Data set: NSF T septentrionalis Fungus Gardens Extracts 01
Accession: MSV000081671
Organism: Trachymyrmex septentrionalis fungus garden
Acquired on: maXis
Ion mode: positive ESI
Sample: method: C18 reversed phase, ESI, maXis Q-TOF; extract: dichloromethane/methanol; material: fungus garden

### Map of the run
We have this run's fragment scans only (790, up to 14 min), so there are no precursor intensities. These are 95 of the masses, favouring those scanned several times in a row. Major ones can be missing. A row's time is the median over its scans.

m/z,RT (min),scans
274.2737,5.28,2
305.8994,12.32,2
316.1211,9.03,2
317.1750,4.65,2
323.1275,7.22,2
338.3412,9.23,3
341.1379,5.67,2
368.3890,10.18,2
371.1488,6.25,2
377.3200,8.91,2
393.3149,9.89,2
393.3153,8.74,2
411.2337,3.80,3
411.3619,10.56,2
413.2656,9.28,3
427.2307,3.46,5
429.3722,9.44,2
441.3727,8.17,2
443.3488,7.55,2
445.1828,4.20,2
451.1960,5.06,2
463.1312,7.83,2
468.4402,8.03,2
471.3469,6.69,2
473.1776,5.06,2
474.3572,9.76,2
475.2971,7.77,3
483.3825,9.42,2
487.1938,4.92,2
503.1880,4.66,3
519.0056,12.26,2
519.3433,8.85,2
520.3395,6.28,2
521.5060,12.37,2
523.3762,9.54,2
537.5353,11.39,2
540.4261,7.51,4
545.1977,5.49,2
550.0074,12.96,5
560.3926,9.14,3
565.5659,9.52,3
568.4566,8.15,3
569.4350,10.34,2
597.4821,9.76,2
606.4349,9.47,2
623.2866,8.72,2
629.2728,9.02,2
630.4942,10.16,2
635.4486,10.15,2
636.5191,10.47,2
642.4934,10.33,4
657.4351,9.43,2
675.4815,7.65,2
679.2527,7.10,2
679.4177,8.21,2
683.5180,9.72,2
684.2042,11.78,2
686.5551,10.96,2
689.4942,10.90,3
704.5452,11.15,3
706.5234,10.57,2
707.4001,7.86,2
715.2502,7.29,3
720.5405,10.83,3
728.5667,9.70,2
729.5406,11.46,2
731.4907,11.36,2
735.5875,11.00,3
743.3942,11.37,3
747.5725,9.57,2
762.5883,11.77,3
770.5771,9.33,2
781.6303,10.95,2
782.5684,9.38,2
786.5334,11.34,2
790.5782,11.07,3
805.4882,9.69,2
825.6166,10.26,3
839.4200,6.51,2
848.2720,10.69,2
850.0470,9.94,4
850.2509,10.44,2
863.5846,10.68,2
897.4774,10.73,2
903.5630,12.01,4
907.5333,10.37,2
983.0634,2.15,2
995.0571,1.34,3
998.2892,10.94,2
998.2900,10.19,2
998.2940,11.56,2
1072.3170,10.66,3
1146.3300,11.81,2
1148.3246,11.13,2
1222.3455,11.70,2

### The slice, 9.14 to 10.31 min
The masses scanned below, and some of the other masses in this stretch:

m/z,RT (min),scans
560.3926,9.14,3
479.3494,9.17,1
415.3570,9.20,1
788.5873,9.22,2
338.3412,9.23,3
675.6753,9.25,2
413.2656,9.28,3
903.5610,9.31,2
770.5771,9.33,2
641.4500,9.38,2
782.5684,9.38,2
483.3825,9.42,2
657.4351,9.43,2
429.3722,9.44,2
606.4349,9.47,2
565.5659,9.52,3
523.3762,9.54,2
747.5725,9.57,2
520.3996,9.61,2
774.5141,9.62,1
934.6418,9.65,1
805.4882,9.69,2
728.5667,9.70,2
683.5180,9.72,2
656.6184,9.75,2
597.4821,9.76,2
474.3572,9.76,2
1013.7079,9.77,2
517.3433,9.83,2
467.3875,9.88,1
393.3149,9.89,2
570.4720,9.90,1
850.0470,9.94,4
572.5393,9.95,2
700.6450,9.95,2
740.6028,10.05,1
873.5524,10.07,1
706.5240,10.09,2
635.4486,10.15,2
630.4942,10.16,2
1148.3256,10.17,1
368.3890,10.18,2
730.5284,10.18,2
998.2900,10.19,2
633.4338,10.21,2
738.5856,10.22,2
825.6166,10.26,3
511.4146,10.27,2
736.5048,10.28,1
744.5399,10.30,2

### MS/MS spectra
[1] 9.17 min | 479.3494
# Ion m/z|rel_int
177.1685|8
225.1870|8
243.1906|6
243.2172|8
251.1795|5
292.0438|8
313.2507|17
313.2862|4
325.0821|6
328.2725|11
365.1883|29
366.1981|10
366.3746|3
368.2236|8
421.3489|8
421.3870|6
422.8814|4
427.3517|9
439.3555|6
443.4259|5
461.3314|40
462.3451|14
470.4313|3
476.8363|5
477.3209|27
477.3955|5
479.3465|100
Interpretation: Tentative composition C30H48NaO3+.

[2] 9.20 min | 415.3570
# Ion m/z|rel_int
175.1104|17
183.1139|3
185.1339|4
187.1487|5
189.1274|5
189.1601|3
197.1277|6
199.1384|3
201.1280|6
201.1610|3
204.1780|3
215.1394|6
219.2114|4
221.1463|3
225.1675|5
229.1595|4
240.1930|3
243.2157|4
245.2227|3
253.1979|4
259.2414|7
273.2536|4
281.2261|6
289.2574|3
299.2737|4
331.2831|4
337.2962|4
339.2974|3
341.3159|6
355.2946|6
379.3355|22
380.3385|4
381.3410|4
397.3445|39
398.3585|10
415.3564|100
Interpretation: Composition C28H47O2+; not identified further. (p = 0.96).
Annotated peaks:
415.3564: C28H47O2+ (precursor)
397.3445: C28H45O+
379.3355: C28H43+
299.2737: C22H35+
259.2414: C19H31+
229.1595: C16H21O+
219.2114: C16H27+
201.1280: C14H17O+
189.1274: C13H17O+
187.1487: C14H19+

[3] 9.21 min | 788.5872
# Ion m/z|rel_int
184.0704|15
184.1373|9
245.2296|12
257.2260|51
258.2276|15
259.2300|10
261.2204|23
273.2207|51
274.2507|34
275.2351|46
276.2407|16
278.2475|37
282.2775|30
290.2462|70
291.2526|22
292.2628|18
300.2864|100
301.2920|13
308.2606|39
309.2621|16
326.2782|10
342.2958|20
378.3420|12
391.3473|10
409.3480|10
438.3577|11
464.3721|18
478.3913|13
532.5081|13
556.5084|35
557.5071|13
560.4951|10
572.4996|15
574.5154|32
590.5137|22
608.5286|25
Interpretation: Tentative composition C43H82NO11+.

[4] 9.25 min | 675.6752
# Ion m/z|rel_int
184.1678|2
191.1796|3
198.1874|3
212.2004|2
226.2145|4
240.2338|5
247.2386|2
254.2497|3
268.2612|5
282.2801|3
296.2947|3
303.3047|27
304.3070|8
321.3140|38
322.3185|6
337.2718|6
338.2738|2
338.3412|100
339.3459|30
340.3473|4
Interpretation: Composition C44H87N2O2+; not identified further. (p = 1.00).
Annotated peaks:
338.3412: C22H44NO+
321.3140: C22H41O+
303.3047: C22H39+

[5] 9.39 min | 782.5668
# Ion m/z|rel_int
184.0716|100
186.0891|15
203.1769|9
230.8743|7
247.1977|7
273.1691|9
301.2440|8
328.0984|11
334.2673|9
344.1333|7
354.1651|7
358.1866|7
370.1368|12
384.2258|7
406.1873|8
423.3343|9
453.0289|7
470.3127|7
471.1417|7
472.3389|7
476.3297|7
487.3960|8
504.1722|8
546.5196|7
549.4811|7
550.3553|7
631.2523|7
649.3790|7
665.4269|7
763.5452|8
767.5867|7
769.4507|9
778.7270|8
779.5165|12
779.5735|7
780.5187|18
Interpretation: Tentative composition C44H81NO8P+.

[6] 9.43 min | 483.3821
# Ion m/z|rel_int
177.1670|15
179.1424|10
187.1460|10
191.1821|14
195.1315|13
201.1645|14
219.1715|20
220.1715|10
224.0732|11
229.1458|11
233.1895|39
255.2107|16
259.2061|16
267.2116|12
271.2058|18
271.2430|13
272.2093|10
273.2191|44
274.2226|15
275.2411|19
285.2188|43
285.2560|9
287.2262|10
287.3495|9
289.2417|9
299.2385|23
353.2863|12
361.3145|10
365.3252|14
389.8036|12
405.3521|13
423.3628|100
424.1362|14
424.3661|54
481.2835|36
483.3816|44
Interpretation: Tentative composition C32H51O3+.

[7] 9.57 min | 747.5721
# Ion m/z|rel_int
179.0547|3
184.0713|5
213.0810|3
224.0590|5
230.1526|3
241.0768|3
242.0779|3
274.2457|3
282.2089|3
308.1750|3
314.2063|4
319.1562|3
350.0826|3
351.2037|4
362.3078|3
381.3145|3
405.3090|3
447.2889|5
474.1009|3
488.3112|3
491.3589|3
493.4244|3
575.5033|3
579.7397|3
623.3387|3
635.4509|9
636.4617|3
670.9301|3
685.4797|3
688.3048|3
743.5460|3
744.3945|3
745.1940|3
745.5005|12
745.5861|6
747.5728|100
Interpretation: Tentative composition C41H81NO8P+. What was isolated is the M+1 isotope of that ion.

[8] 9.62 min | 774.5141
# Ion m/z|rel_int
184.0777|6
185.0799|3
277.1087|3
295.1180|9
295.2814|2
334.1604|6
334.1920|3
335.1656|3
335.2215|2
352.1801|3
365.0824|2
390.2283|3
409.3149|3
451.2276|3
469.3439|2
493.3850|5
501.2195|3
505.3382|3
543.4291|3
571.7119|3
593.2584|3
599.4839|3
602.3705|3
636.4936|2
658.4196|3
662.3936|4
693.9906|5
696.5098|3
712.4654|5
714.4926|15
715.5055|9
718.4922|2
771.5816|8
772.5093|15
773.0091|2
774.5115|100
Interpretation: Tentative composition C44H72NO10+.

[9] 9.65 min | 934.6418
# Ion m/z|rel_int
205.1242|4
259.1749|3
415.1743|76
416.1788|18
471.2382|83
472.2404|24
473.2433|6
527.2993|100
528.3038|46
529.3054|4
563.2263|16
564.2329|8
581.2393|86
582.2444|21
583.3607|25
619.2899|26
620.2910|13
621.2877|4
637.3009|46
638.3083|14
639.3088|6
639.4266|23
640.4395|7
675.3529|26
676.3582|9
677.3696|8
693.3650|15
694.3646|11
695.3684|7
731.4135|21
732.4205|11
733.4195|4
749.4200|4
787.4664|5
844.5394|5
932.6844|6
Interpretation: Tentatively CC(C)(C)c1cc(CCC(=O)OCC(CO)(COC(=O)CCc2cc(C(C)(C)C)c(O)c(C(C)(C)C)c2)COC(=O)CCc2cc(C(C)(C)C)c(O)c(C(C)(C)C)c2)cc(C(C)(C)C)c1O (C56H84O10, [M+NH4]+). (p = 0.55).
Annotated peaks:
732.4205: C44H60O9+•
693.3650: C40H53O10+
677.3696: C40H53O9+
640.4395: C35H62NO9+
639.4266: C39H59O7+
638.3083: C36H46O10+•
637.3009: C36H45O10+
583.3607: C35H51O7+
581.2393: C32H37O10+
527.2993: C31H43O7+
471.2382: C27H35O7+
415.1743: C23H27O7+

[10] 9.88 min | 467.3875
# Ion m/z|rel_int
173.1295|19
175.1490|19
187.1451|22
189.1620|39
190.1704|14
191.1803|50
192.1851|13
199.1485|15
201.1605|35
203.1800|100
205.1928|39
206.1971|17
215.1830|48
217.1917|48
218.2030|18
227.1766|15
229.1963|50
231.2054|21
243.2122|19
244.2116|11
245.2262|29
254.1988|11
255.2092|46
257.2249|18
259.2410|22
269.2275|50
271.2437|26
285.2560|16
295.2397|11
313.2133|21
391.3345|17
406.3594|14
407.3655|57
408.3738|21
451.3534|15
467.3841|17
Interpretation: Composition C32H51O2+; not identified further. A better scan would help confirm this.

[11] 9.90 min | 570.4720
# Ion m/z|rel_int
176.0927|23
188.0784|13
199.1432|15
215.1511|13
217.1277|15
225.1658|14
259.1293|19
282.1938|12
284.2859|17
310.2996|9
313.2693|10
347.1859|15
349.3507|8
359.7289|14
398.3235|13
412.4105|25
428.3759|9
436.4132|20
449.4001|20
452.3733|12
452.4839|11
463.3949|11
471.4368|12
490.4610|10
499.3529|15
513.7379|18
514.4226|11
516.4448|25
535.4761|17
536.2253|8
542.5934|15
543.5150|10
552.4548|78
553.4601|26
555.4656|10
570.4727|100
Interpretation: Tentative composition C33H64NO6+.

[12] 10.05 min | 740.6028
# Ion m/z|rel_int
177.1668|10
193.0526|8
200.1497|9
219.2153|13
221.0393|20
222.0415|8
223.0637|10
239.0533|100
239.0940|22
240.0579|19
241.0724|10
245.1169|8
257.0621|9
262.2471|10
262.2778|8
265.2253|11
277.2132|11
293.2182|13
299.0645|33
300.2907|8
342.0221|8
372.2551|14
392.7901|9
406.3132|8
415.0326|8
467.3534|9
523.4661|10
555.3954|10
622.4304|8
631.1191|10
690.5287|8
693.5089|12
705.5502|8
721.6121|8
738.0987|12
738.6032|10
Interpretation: Tentative composition C43H82NO8+. Another ion of the same compound would help confirm this.

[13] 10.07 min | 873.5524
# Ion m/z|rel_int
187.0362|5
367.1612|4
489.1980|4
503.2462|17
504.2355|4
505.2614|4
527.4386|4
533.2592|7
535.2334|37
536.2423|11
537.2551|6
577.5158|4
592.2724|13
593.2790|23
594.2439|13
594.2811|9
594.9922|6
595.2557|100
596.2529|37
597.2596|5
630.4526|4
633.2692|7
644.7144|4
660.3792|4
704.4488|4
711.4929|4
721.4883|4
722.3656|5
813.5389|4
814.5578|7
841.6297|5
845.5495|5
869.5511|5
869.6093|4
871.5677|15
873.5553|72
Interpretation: Tentative composition C54H73N4O6+. A better scan would help confirm this. (p = 0.72).
Annotated peaks:
873.5553: C54H73N4O6+ (precursor)
721.4883: C42H65N4O6+
660.3792: C42H50N3O4+
633.2692: C37H37N4O6+
595.2557: C34H35N4O6+
594.2439: C34H34N4O6+•
593.2790: C37H39NO6+•
536.2423: C34H34NO5+
535.2334: C32H31N4O4+
503.2462: C34H33NO3+•

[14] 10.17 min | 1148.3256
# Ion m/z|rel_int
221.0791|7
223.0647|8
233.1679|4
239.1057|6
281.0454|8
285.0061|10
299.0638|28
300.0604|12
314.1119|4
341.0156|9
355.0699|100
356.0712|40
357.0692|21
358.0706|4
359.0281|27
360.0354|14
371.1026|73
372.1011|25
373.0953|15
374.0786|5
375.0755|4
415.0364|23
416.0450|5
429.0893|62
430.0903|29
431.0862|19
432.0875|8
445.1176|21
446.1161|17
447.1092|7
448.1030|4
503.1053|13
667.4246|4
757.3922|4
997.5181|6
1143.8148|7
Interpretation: Reads as siloxane background ion. (p = 0.95)

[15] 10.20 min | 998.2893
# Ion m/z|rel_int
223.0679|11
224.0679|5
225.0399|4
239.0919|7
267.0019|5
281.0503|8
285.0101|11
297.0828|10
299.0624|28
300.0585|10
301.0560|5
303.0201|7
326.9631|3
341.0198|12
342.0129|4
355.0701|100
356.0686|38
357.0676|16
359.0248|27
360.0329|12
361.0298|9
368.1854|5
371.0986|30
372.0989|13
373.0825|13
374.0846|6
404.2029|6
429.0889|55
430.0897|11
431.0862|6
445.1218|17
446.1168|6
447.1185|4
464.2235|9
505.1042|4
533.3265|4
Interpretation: Reads as siloxane background ion. (p = 0.95)

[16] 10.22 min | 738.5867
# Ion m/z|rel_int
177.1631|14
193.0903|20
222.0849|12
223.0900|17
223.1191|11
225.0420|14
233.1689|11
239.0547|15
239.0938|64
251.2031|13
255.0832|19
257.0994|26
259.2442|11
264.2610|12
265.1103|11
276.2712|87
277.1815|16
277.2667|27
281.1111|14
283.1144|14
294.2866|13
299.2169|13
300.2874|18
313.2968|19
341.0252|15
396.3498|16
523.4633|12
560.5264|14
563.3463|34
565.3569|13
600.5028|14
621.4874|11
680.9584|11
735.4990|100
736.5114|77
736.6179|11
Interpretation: Composition C43H80NO8+; not identified further. A better scan would help confirm this.

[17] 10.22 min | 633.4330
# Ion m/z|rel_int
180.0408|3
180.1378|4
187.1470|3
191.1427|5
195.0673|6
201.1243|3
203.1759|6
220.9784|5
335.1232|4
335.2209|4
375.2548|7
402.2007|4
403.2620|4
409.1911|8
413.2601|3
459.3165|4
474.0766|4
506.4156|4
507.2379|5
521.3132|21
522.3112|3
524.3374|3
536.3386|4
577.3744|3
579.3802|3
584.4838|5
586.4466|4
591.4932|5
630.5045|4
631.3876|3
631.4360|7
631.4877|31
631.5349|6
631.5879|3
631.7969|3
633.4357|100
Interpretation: Tentative composition C35H62NaO8+. A better scan would help confirm this.

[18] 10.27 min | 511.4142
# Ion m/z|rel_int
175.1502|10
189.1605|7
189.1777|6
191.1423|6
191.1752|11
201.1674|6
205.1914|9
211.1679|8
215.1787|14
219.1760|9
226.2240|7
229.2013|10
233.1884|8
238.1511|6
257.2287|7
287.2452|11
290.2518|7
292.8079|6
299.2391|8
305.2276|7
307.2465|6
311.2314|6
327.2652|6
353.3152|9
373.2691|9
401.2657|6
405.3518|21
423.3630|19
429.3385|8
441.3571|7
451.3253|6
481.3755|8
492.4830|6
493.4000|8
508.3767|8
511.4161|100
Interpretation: Tentative composition C34H55O3+.

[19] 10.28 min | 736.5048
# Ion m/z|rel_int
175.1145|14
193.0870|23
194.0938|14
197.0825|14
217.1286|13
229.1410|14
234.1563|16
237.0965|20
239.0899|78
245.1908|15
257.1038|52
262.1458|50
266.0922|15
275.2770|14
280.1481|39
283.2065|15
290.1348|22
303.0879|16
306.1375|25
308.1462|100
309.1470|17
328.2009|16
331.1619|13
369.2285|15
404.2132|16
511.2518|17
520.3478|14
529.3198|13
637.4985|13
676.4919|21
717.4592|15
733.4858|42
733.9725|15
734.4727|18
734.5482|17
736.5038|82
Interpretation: Tentative composition C40H72NaO10+. What was isolated is the M+1 isotope of that ion.

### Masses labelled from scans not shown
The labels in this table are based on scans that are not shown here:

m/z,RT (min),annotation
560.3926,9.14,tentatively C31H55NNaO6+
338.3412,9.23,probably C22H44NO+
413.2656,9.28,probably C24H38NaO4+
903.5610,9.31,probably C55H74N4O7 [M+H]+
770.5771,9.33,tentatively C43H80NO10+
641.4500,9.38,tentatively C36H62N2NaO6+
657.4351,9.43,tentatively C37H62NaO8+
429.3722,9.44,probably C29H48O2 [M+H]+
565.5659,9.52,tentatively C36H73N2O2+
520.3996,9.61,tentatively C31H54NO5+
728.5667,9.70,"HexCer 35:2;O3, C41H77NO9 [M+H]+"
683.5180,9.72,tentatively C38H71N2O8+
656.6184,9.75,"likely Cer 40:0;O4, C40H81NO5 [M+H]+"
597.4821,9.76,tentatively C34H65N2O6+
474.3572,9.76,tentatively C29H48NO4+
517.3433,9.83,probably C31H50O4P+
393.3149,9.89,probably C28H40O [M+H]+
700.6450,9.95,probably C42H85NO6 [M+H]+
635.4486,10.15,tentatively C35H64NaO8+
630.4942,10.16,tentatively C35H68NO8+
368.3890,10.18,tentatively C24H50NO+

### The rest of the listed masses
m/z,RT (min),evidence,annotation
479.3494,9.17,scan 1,tentatively C30H48NaO3+
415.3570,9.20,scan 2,C28H47O2+
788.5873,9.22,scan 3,tentatively C43H82NO11+
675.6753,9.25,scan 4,C44H87N2O2+
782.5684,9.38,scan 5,tentatively C44H81NO8P+
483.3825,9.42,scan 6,tentatively C32H51O3+
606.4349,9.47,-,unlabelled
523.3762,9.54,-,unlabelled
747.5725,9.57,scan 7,perhaps an isotope peak of C41H81NO8P+
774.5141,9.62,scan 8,tentatively C44H72NO10+
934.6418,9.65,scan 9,"tentatively CC(C)(C)c1cc(CCC(=O)OCC(CO)(COC(=O)CCc2cc(C(C)(C)C)c(O)c(C(C)(C)C)c2)COC(=O)CCc2cc(C(C)(C)C)c(O)c(C(C)(C)C)c2)cc(C(C)(C)C)c1O, C56H84O10 [M+NH4]+, usually a lab contaminant"
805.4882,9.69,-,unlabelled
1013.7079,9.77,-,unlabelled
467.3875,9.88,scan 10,probably C32H51O2+
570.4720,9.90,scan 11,tentatively C33H64NO6+
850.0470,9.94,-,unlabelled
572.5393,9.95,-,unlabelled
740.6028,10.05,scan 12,tentatively C43H82NO8+
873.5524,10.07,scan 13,tentatively C54H73N4O6+
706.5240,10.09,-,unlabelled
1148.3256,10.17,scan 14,probably a siloxane background ion
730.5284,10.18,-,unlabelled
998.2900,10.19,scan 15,probably a siloxane background ion
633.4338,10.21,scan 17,tentatively C35H62NaO8+
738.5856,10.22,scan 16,probably C43H80NO8+
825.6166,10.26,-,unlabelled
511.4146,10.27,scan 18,tentatively C34H55O3+
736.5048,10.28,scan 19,perhaps an isotope peak of C40H72NaO10+
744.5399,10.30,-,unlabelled